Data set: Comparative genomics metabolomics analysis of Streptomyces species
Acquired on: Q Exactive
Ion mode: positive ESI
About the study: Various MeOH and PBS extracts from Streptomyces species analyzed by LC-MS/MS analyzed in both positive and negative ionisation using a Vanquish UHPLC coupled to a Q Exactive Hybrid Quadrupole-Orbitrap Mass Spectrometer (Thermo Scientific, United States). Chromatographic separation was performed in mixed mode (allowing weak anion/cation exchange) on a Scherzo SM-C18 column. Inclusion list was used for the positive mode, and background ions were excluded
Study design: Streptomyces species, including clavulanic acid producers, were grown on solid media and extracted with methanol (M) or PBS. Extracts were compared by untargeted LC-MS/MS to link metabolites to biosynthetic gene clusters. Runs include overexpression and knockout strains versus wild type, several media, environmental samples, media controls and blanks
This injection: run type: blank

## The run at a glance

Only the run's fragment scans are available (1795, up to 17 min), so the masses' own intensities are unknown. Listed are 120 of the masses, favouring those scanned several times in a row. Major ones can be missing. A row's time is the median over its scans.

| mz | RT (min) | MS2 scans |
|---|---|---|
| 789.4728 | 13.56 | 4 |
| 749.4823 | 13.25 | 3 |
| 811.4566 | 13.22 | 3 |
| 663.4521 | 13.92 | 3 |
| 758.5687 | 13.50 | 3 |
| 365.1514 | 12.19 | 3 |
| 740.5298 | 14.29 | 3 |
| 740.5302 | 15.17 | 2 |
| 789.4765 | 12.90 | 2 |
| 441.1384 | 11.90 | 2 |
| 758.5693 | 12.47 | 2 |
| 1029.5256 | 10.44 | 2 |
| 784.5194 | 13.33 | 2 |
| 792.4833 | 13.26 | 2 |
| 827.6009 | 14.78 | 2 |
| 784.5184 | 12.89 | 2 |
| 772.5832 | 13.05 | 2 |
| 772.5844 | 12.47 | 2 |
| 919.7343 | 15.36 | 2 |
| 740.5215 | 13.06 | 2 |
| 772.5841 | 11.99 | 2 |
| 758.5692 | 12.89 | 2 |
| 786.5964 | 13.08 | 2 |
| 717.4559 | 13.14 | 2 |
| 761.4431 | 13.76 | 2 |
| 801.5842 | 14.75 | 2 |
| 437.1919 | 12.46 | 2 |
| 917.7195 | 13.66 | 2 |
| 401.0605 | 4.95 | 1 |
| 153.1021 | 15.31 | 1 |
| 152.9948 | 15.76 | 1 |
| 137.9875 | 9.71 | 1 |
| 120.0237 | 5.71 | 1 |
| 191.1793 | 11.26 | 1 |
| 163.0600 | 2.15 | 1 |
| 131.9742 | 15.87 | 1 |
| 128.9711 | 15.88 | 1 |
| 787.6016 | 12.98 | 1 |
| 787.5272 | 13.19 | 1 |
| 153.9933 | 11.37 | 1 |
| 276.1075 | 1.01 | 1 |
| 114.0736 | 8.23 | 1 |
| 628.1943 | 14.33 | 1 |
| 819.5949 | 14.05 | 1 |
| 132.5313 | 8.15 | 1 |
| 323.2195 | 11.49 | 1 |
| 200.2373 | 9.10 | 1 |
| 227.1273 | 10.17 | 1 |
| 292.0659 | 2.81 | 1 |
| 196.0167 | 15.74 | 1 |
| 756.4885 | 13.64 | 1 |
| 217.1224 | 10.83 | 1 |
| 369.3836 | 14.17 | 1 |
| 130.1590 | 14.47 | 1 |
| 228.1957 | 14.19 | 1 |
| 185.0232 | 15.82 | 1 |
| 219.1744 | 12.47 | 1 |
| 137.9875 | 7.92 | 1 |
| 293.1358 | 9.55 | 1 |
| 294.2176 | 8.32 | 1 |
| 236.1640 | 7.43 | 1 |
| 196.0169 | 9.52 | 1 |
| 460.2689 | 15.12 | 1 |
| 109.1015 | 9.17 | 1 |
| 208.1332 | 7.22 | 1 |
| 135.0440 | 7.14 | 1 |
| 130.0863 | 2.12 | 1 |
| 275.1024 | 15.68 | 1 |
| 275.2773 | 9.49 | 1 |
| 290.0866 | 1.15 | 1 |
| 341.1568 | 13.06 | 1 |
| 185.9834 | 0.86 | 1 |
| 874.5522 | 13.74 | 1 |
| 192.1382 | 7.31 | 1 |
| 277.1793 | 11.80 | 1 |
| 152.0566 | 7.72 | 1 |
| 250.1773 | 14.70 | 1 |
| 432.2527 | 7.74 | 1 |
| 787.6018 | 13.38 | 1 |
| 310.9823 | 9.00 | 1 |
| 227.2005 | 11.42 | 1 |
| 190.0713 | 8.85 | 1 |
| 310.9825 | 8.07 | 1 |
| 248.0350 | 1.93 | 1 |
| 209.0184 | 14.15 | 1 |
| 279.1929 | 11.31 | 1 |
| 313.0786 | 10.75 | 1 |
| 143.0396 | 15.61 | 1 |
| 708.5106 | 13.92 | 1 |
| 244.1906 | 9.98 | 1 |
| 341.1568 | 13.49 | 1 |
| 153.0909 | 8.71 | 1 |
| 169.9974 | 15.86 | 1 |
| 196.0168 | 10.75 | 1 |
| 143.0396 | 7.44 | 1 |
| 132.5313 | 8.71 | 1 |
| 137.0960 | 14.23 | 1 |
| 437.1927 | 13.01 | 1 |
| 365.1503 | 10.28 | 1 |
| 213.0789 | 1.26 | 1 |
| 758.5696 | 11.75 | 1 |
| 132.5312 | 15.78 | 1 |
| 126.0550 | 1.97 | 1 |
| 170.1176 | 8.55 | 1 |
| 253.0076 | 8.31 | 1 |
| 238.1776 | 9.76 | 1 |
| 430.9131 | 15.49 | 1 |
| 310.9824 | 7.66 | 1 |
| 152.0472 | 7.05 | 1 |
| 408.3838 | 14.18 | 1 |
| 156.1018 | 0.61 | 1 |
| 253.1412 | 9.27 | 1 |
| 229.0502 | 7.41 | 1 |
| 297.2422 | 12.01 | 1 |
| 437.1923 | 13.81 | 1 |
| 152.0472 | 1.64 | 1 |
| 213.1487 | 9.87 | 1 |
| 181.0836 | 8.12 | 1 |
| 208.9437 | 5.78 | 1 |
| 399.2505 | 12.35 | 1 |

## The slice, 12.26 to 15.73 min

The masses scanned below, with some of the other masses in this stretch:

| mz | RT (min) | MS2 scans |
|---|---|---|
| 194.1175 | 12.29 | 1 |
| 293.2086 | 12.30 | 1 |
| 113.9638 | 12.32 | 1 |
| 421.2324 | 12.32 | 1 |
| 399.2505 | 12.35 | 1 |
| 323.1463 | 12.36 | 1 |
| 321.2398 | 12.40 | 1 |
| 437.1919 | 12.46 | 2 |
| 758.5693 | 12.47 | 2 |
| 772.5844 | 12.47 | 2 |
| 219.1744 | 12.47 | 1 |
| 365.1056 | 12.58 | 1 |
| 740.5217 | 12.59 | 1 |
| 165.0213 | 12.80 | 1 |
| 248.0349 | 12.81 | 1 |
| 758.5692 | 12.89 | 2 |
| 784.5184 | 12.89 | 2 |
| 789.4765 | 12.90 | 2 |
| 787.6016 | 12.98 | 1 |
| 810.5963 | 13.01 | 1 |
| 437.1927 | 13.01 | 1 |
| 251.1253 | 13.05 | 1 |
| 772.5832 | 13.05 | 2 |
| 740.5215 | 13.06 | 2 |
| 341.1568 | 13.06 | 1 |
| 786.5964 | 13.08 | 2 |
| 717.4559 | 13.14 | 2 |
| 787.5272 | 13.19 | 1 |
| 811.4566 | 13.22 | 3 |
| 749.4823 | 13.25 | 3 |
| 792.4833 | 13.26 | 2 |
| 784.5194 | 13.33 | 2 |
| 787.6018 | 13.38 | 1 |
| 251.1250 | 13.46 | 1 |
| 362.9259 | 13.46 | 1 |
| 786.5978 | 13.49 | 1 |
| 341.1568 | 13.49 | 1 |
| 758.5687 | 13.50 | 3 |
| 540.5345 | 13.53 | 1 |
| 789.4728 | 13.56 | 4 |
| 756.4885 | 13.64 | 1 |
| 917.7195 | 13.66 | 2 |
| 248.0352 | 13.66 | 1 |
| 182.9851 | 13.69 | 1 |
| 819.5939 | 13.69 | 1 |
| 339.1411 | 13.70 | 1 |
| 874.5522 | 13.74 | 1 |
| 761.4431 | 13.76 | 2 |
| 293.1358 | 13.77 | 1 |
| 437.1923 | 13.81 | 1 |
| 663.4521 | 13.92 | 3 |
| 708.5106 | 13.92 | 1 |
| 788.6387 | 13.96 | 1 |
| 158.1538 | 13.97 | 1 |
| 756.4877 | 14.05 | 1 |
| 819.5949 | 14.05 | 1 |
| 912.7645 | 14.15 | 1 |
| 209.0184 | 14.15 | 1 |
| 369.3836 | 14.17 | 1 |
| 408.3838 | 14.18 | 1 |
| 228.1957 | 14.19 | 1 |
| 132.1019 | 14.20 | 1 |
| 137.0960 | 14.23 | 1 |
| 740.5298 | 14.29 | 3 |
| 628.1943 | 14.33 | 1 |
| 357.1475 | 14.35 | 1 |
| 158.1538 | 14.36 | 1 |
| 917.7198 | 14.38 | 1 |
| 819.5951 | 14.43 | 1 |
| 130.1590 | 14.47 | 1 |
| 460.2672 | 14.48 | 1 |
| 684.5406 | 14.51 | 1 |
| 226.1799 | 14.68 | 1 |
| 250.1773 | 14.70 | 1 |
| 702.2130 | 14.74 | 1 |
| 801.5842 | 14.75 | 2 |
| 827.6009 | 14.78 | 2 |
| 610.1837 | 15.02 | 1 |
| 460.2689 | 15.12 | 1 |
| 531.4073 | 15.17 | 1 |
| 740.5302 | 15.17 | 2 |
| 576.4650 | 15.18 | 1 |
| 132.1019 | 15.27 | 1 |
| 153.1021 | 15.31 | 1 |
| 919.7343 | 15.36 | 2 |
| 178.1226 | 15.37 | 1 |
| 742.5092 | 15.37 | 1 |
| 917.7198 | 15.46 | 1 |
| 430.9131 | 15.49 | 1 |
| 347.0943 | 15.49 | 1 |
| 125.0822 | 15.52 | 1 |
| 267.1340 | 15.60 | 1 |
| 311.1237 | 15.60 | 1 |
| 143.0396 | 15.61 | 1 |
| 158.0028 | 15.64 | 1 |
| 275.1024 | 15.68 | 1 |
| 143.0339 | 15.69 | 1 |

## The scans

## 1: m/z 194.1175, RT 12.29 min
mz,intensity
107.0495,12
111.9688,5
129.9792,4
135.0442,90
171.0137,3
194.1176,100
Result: Tentatively (4-carboxyphenyl)methyl-trimethylazanium, C[N+](C)(C)Cc1ccc(C(=O)O)cc1 or a related isomer (C11H16NO2, [M]+).
Peak formulas, by exact mass: 107.0495 = C7H7O+ | 135.0442 = C8H7O2+ | 194.1176 = C11H16NO2+ (precursor)
Ranked candidates for C11H16NO2 [M]+: (4-carboxyphenyl)methyl-trimethylazanium, C[N+](C)(C)Cc1ccc(C(=O)O)cc1 (49%) | (3-carboxyphenyl)methyl-trimethylazanium, C[N+](C)(C)Cc1cccc(C(=O)O)c1 (6%) | something else (45%)

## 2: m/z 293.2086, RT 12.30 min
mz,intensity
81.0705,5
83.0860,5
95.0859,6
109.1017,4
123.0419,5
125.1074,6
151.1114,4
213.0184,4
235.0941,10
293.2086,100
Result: Small ions: 109.1017 C8H13+, 95.0859 C7H11+, 83.0860 C6H11+, 81.0705 C6H9+.

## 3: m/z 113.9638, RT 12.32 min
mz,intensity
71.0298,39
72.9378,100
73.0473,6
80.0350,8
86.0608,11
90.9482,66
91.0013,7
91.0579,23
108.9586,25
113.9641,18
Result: Likely iron adduct ion: FeC2H4NO+.

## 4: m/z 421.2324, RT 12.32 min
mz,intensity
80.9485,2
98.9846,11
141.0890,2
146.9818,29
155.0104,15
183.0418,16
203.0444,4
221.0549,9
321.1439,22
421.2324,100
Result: Level 3: C18H39O7P | [M+Na]+ | Tri(butoxyethyl)phosphate or isomer | CCCCOCCOP(=O)(OCCOCCCC)OCCOCCCC. Class: Organic acids and derivatives / Organic phosphoric acids and derivatives.
Peak formulas, by exact mass: 141.0890 = C6H14NaO2+ | 146.9818 = C2H5NaO4P+ | 203.0444 = C6H13NaO4P+ | 221.0549 = C6H15NaO5P+ | 321.1439 = C12H27NaO6P+ | 421.2324 = C18H39NaO7P+ (precursor)

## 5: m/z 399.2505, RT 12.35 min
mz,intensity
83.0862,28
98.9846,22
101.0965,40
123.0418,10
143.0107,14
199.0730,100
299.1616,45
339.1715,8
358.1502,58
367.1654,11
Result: Elutes with scan 4, and together they fit one molecule, C18H39O7P, as [M+Na]+ there and [M+H]+ here. Best structure, with high confidence: Tri(butoxyethyl)phosphate, CCCCOCCOP(=O)(OCCOCCCC)OCCOCCCC (C18H39O7P, [M+H]+). Class: Organic phosphoric acids and derivatives.
Peak formulas, by exact mass: 83.0862 = C6H11+ | 98.9846 = H4O4P+ | 101.0965 = C6H13O+ from *CCOCCCC | 143.0107 = C2H8O5P+ | 199.0730 = C6H16O5P+
Ranked candidates for C18H39O7P [M+H]+: Tri(butoxyethyl)phosphate, CCCCOCCOP(=O)(OCCOCCCC)OCCOCCCC (90%) | something else (10%)

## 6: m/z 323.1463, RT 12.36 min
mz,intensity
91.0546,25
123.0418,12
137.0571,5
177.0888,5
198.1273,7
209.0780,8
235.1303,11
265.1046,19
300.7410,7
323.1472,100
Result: Tentative composition C15H24NaO6+.

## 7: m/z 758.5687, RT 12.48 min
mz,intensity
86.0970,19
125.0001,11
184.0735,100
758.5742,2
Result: [M+H]+ of PC 34:2, C42H80NO8P (rule-based lipid annotation).
Peak formulas, by exact mass: 86.0970 = C5H12N+ | 125.0001 = C2H6O4P+ | 184.0735 = C5H15NO4P+ | 758.5742 = C42H81NO8P+ (precursor)

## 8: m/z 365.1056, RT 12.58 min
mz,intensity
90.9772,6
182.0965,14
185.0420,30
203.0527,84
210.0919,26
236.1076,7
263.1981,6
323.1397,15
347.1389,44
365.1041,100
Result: Losses from the precursor: C6H10O5 to 203.0527, C6H12O6 to 185.0420.

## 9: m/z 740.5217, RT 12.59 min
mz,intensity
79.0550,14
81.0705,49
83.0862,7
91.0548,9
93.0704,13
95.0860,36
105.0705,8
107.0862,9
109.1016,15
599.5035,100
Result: Fragments are those of a phosphatidylethanolamine. Mass fits PE 36:4, C41H74NO8P, as [M+H]+.
Peak formulas, by exact mass: 79.0550 = C6H7+ | 81.0705 = C6H9+ | 83.0862 = C6H11+ | 91.0548 = C7H7+ | 93.0704 = C7H9+ | 95.0860 = C7H11+ | 105.0705 = C8H9+ | 107.0862 = C8H11+ | 109.1016 = C8H13+ | 599.5035 = C39H67O4+

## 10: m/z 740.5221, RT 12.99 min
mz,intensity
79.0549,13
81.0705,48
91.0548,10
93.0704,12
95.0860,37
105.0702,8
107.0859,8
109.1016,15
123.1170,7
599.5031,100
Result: PE 36:4, C41H74NO8P, [M+H]+; phosphatidylethanolamine by its class-specific fragments.
Peak formulas, by exact mass: 79.0549 = C6H7+ | 81.0705 = C6H9+ | 91.0548 = C7H7+ | 93.0704 = C7H9+ | 95.0860 = C7H11+ | 105.0702 = C8H9+ | 107.0859 = C8H11+ | 109.1016 = C8H13+ | 123.1170 = C9H15+

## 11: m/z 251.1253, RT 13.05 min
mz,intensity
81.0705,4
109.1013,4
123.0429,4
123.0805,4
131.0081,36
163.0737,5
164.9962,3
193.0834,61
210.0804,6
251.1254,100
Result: Ion formula C12H20NaO4+; adduct and structure open.
Peak formulas, by exact mass: 81.0705 = C6H9+ | 109.1013 = C8H13+ | 123.0429 = C5H8NaO2+ | 123.0805 = C8H11O+ | 163.0737 = C8H12NaO2+ | 193.0834 = C9H14NaO3+ | 251.1254 = C12H20NaO4+ (precursor)

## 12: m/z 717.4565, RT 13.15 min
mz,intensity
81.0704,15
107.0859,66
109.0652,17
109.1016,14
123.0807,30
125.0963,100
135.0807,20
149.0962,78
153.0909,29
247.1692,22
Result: Ion formula C41H65O10+; adduct and structure open.
Peak formulas, by exact mass: 81.0704 = C6H9+ | 107.0859 = C8H11+ | 109.0652 = C7H9O+ | 109.1016 = C8H13+ | 123.0807 = C8H11O+ | 125.0963 = C8H13O+ | 135.0807 = C9H11O+ | 149.0962 = C10H13O+ | 153.0909 = C9H13O2+ | 247.1692 = C16H23O2+

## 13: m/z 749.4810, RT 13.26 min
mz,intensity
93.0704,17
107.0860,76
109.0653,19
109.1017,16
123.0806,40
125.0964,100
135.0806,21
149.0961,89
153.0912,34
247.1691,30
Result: Ion formula C42H69O11+; adduct and structure open.
Peak formulas, by exact mass: 93.0704 = C7H9+ | 107.0860 = C8H11+ | 109.0653 = C7H9O+ | 109.1017 = C8H13+ | 123.0806 = C8H11O+ | 125.0964 = C8H13O+ | 135.0806 = C9H11O+ | 149.0961 = C10H13O+ | 153.0912 = C9H13O2+

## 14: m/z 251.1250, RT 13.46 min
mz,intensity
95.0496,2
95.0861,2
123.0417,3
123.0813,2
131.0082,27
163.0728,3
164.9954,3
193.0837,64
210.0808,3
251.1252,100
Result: Ion formula C12H20NaO4+; adduct and structure open.
Peak formulas, by exact mass: 123.0417 = C5H8NaO2+ | 163.0728 = C8H12NaO2+ | 193.0837 = C9H14NaO3+ | 251.1252 = C12H20NaO4+ (precursor)

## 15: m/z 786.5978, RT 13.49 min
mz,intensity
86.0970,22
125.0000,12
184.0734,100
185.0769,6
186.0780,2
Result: Level 3: PC 36:2 | C44H84NO8P | [M+H]+.
Peak formulas, by exact mass: 86.0970 = C5H12N+ | 125.0000 = C2H6O4P+ | 184.0734 = C5H15NO4P+

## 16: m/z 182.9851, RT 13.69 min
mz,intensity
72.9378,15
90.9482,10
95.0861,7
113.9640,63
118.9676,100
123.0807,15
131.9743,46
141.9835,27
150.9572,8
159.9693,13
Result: Reads as inorganic or metal-containing ion.

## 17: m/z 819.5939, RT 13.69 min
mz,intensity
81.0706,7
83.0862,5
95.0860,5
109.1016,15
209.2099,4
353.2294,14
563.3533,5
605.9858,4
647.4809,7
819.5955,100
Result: Small ions: 109.1016 C8H13+, 95.0860 C7H11+, 83.0862 C6H11+, 81.0706 C6H9+.

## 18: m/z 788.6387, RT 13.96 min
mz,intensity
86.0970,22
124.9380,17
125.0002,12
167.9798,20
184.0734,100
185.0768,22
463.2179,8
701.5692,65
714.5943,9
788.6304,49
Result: Small ions: 86.0970 C5H12N+.

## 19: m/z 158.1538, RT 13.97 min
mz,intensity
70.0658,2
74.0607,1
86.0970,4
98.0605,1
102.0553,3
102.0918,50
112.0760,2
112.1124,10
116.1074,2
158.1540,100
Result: C9H20NO+; most likely C9H19NO as [M+H]+. No structure assigned.
Peak formulas, by exact mass: 86.0970 = C5H12N+ | 102.0918 = C5H12NO+ | 112.1124 = C7H14N+ | 158.1540 = C9H20NO+ (precursor)
Ranked candidates for C9H19NO [M+H]+: N,N-dibutylformamide, CCCCN(C=O)CCCC (6%) | N-(2-methylpropyl)pentanamide, CCCCC(=O)NCC(C)C (4%) | something else (90%)

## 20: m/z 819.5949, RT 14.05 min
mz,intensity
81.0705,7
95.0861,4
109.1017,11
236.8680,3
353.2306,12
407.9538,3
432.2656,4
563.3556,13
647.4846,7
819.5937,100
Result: Small ions: 109.1017 C8H13+, 95.0861 C7H11+, 81.0705 C6H9+.

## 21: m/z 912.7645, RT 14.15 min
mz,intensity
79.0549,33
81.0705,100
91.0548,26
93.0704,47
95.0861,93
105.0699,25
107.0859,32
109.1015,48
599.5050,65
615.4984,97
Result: Tentative composition C57H102NO7+.
Peak formulas, by exact mass: 79.0549 = C6H7+ | 81.0705 = C6H9+ | 91.0548 = C7H7+ | 93.0704 = C7H9+ | 95.0861 = C7H11+ | 105.0699 = C8H9+ | 107.0859 = C8H11+ | 109.1015 = C8H13+ | 599.5050 = C39H67O4+ | 615.4984 = C39H67O5+

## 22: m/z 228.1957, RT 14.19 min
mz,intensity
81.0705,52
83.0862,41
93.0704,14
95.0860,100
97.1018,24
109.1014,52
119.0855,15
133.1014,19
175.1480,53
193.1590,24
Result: Ion formula C13H26NO2+; adduct and structure open. Class: Fatty Acyls.
Peak formulas, by exact mass: 81.0705 = C6H9+ | 83.0862 = C6H11+ | 93.0704 = C7H9+ | 95.0860 = C7H11+ | 97.1018 = C7H13+ | 109.1014 = C8H13+ | 119.0855 = C9H11+ | 133.1014 = C10H13+ | 175.1480 = C13H19+ | 193.1590 = C13H21O+

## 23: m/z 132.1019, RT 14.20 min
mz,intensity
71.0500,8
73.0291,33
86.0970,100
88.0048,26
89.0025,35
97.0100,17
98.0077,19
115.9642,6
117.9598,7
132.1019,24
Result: C6H14NO2+; most likely C6H13NO2 as [M+H]+. No structure assigned. Class: Carboxylic acids and derivatives.
Peak formulas, by exact mass: 71.0500 = C4H7O+ | 73.0291 = C3H5O2+ | 86.0970 = C5H12N+ | 132.1019 = C6H14NO2+ (precursor)
Ranked candidates for C6H13NO2 [M+H]+: Leucine, CC(C)CC(N)C(=O)O (6%) | Isoleucine, CCC(C)C(N)C(=O)O (6%) | Norleucine, CCCCC(N)C(=O)O (4%) | something else (84%)

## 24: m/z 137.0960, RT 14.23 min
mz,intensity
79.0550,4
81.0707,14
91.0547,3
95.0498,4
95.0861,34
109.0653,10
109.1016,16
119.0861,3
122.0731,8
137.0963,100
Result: Ion formula C9H13O+; adduct and structure open.
Peak formulas, by exact mass: 79.0550 = C6H7+ | 81.0707 = C6H9+ | 91.0547 = C7H7+ | 95.0498 = C6H7O+ | 95.0861 = C7H11+ | 109.0653 = C7H9O+ | 109.1016 = C8H13+ | 119.0861 = C9H11+ | 122.0731 = C8H10O+• | 137.0963 = C9H13O+ (precursor)
Ranked candidates for C9H12O [M+H]+: 4-Ethyl-2-methylphenol, CCc1ccc(O)c(C)c1 (5%) | 2-Ethyl-6-methylphenol, CCc1cccc(C)c1O (4%) | Cc1ccc(C(C)O)cc1 (4%) | 2-Ethyl-4-methylphenol, CCc1cc(C)ccc1O (3%) | something else (84%)

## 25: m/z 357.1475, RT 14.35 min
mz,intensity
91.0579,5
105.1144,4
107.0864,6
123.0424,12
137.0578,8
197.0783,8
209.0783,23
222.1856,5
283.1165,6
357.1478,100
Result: Small ions: 107.0864 C8H11+, 105.1144 C3H13N4+.

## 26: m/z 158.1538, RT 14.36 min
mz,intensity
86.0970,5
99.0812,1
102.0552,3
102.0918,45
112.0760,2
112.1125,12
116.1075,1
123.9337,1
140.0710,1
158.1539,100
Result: C9H20NO+; most likely C9H19NO as [M+H]+. No structure assigned.
Peak formulas, by exact mass: 86.0970 = C5H12N+ | 102.0918 = C5H12NO+ | 112.1125 = C7H14N+ | 158.1539 = C9H20NO+ (precursor)
Ranked candidates for C9H19NO [M+H]+: N,N-dibutylformamide, CCCCN(C=O)CCCC (12%) | N-(2-methylpropyl)pentanamide, CCCCC(=O)NCC(C)C (4%) | something else (84%)

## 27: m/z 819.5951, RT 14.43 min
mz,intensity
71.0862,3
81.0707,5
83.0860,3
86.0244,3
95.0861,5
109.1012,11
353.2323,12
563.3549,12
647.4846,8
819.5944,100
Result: C46H84NaO10+; most likely C46H84O10 as [M+Na]+. No structure assigned.
Peak formulas, by exact mass: 71.0862 = C5H11+ | 81.0707 = C6H9+ | 83.0860 = C6H11+ | 95.0861 = C7H11+ | 109.1012 = C8H13+ | 819.5944 = C46H84NaO10+ (precursor)

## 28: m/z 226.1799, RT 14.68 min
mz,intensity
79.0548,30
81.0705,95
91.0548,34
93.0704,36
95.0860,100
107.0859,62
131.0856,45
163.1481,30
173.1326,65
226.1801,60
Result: Level 3: related to the [M+H-H2O]+ ion of Brassylic acid, O=C(O)CCCCCCCCCCCC(=O)O, with +HN -O (-0.9840 Da). That gives C13H24NO2+. Reads as O replaced by NH (such as acid to amide). Treat the relationship as a lead only.
Peak formulas, by exact mass: 79.0548 = C6H7+ | 81.0705 = C6H9+ | 91.0548 = C7H7+ | 93.0704 = C7H9+ | 95.0860 = C7H11+ | 107.0859 = C8H11+ | 131.0856 = C10H11+ | 163.1481 = C12H19+ | 173.1326 = C13H17+ | 226.1801 = C13H24NO2+ (precursor)

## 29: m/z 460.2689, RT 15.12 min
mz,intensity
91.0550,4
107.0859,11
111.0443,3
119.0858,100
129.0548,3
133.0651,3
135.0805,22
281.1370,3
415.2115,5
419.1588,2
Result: Formula candidates: C26H38NO6+, score 0.87. Assuming C26H38NO6+: assigned product ions: 415.2115 C24H31O6+, 135.0805 C9H11O+, 119.0858 C9H11+, 107.0859 C8H11+. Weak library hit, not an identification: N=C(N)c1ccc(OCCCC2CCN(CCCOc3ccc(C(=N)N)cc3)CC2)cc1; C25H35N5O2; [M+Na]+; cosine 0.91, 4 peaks.

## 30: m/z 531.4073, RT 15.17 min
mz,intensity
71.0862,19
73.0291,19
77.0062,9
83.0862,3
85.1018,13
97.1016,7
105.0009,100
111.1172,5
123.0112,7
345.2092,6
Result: [M+H]+ of C30H58O5S; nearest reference CCCCCCCCCCCCOC(=O)CCSCCC(=O)OCCCCCCC(O)CCCCC, or a close isomer. Chain isomers are possible. Belongs to Organic acids and derivatives > Carboxylic acids and derivatives.
Peak formulas, by exact mass: 71.0862 = C5H11+ | 73.0291 = C3H5O2+ | 77.0062 = C2H5OS+ | 83.0862 = C6H11+ | 85.1018 = C6H13+ | 97.1016 = C7H13+ | 105.0009 = C3H5O2S+ | 111.1172 = C8H15+ | 123.0112 = C3H7O3S+

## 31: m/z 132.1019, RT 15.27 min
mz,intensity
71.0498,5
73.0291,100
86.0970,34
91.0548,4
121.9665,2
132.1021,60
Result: Ion formula C6H14NO2+; adduct and structure open.
Peak formulas, by exact mass: 71.0498 = C4H7O+ | 73.0291 = C3H5O2+ | 86.0970 = C5H12N+ | 132.1021 = C6H14NO2+ (precursor)
Ranked candidates for C6H14NO2 [M]+: 2-formyloxyethyl(trimethyl)azanium, C[N+](C)(C)CCOC=O (46%) | something else (54%)

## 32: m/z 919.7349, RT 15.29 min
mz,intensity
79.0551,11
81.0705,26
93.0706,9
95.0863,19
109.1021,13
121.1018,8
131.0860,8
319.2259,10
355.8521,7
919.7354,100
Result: Tentative composition C57H100NaO7+.
Peak formulas, by exact mass: 79.0551 = C6H7+ | 81.0705 = C6H9+ | 93.0706 = C7H9+ | 95.0863 = C7H11+ | 109.1021 = C8H13+ | 121.1018 = C9H13+ | 131.0860 = C10H11+ | 319.2259 = C18H32NaO3+ | 919.7354 = C57H100NaO7+ (precursor)

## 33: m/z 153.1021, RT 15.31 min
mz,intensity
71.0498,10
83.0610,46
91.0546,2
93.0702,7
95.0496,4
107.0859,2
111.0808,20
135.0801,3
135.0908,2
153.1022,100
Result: Ion formula C8H13N2O+; adduct and structure open.
Peak formulas, by exact mass: 71.0498 = C4H7O+ | 83.0610 = C4H7N2+ | 93.0702 = C7H9+ | 95.0496 = C6H7O+ | 111.0808 = C7H11O+ | 153.1022 = C8H13N2O+ (precursor)

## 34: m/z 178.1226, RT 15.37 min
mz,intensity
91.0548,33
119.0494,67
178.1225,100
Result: Ion formula C11H16NO+; adduct and structure open.
Peak formulas, by exact mass: 91.0548 = C7H7+ | 119.0494 = C8H7O+ | 178.1225 = C11H16NO+ (precursor)
Ranked candidates for C11H16NO [M]+: trimethyl(phenacyl)azanium, C[N+](C)(C)CC(=O)c1ccccc1 (19%) | [(E)-2-(4-hydroxyphenyl)ethenyl]-trimethylazanium, C[N+](C)(C)C=Cc1ccc(O)cc1 (6%) | trimethyl-(4-methylbenzoyl)azanium, Cc1ccc(C(=O)[N+](C)(C)C)cc1 (6%) | (2-formylphenyl)methyl-trimethylazanium, C[N+](C)(C)Cc1ccccc1C=O (4%) | something else (65%)

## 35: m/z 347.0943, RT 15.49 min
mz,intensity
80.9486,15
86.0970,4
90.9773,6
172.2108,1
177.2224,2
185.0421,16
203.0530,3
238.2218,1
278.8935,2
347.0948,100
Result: Losses from the precursor: C6H10O5 to 185.0421. Small ions: 86.0970 C5H12N+. Possible markers: 86.0970 (leucine or isoleucine immonium).

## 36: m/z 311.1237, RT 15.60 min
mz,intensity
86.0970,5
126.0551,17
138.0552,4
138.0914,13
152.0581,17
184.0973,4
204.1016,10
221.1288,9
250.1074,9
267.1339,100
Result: Small ions: 126.0551 C6H8NO2+, 86.0970 C5H12N+.

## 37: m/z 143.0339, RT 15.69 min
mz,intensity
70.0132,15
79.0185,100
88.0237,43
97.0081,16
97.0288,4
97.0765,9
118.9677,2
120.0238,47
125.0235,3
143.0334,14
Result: C6H7O4+; most likely C6H6O4 as [M+H]+. No structure assigned.

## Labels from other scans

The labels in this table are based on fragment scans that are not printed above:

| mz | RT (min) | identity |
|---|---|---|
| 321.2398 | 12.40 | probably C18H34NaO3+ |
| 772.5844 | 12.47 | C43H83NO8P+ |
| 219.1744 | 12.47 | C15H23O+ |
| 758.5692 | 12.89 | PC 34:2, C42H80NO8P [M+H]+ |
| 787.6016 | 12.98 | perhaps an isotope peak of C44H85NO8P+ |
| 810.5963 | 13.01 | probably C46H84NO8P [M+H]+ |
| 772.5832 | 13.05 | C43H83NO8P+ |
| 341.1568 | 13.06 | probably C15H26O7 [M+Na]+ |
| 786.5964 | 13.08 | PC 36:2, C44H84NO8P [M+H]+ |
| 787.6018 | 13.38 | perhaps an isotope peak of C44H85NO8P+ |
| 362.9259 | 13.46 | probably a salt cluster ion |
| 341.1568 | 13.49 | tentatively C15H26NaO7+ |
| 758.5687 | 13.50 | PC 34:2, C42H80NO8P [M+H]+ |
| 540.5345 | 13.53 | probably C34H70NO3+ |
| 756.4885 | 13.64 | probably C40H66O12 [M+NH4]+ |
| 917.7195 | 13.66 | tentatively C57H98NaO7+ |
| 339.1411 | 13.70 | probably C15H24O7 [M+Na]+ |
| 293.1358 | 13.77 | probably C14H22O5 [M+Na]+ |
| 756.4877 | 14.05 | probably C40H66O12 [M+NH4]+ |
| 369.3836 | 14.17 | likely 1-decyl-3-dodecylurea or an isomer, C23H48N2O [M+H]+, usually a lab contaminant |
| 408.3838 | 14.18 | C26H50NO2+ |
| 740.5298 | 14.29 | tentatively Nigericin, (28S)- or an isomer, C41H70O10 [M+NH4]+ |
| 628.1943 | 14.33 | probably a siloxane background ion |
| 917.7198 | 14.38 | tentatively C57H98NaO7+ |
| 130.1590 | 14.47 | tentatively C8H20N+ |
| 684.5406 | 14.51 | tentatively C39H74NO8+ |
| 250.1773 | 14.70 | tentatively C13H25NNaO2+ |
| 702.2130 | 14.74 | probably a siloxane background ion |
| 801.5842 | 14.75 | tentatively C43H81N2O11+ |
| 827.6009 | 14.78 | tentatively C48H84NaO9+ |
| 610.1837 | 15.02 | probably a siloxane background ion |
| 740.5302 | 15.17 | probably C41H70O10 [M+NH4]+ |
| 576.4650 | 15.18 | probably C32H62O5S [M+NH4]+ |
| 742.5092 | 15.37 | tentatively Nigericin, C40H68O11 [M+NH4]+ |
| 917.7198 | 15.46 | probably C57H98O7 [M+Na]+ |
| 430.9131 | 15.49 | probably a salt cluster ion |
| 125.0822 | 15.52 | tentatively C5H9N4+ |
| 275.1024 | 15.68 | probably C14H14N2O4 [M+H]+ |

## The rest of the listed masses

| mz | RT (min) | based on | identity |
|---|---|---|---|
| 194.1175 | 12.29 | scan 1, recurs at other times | tentatively (4-carboxyphenyl)methyl-trimethylazanium or an isomer, C11H16NO2 [M]+, usually a lab contaminant (perhaps background, or a peak's tail) |
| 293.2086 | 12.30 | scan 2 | unassigned |
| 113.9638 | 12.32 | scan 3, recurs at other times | probably an iron adduct ion (perhaps background, or a peak's tail) |
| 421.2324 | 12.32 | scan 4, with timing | probably [M+Na]+ of the molecule that gives 399.2505 (Tri(butoxyethyl)phosphate), usually a lab contaminant |
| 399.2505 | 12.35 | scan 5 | Tri(butoxyethyl)phosphate, C18H39O7P [M+H]+, usually a lab contaminant |
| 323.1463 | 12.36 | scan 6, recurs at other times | tentatively C15H24NaO6+ (perhaps background, or a peak's tail) |
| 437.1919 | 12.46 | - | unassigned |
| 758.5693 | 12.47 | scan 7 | PC 34:2, C42H80NO8P [M+H]+ |
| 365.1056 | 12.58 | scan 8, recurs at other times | unassigned (perhaps background, or a peak's tail) |
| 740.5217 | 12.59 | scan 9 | PE 36:4, C41H74NO8P [M+H]+ |
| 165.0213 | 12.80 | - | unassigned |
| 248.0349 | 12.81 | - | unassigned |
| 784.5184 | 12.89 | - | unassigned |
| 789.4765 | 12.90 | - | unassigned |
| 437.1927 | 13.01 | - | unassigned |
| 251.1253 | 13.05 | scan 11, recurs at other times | C12H20NaO4+ (perhaps background, or a peak's tail) |
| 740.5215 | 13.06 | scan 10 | PE 36:4, C41H74NO8P [M+H]+ |
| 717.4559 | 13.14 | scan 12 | C41H65O10+ |
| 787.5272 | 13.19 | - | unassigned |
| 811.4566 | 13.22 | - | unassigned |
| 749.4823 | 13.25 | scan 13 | C42H69O11+ |
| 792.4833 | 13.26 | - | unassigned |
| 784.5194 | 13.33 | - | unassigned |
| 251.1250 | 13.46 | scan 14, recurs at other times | C12H20NaO4+ (perhaps background, or a peak's tail) |
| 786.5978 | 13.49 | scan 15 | PC 36:2, C44H84NO8P [M+H]+ |
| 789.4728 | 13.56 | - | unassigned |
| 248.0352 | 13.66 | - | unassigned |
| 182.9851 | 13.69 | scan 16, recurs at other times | probably an inorganic or metal-containing ion (perhaps background, or a peak's tail) |
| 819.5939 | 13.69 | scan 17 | unassigned |
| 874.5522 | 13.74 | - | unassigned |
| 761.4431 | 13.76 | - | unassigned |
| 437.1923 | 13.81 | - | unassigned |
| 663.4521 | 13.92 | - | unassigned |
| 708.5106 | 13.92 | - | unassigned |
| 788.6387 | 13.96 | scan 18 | unassigned |
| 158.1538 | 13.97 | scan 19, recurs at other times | probably C9H19NO [M+H]+ (perhaps background, or a peak's tail) |
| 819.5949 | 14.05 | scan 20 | unassigned |
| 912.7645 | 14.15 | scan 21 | tentatively C57H102NO7+ |
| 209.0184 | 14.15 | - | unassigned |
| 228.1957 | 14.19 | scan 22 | C13H26NO2+ |
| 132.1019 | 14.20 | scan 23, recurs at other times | probably C6H13NO2 [M+H]+ (perhaps background, or a peak's tail) |
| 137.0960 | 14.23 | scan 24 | C9H13O+ |
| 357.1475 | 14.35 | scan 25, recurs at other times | unassigned (perhaps background, or a peak's tail) |
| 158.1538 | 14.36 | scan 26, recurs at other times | probably C9H19NO [M+H]+ (perhaps background, or a peak's tail) |
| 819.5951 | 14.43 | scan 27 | probably C46H84O10 [M+Na]+ |
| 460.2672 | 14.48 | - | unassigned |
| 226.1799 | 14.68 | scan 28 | C13H24NO2+ |
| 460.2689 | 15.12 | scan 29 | unassigned |
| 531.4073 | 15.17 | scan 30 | tentatively CCCCCCCCCCCCOC(=O)CCSCCC(=O)OCCCCCCC(O)CCCCC or an isomer, C30H58O5S [M+H]+, usually a lab contaminant |
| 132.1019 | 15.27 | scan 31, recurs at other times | C6H14NO2+ (perhaps background, or a peak's tail) |
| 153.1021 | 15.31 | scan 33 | C8H13N2O+ |
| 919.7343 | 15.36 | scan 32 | tentatively C57H100NaO7+ |
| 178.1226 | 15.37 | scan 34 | C11H16NO+ |
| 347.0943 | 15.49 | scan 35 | unassigned |
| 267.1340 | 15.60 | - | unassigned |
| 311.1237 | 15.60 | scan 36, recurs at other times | unassigned (perhaps background, or a peak's tail) |
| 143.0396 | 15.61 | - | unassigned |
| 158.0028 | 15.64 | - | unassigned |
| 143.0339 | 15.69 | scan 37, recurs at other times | probably C6H6O4 [M+H]+ (perhaps background, or a peak's tail) |

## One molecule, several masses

- At 12.35 min, 2 masses probably come from one molecule, Tri(butoxyethyl)phosphate (C18H39O7P), usually a lab contaminant: 399.2505 [M+H]+ and 421.2324 [M+Na]+.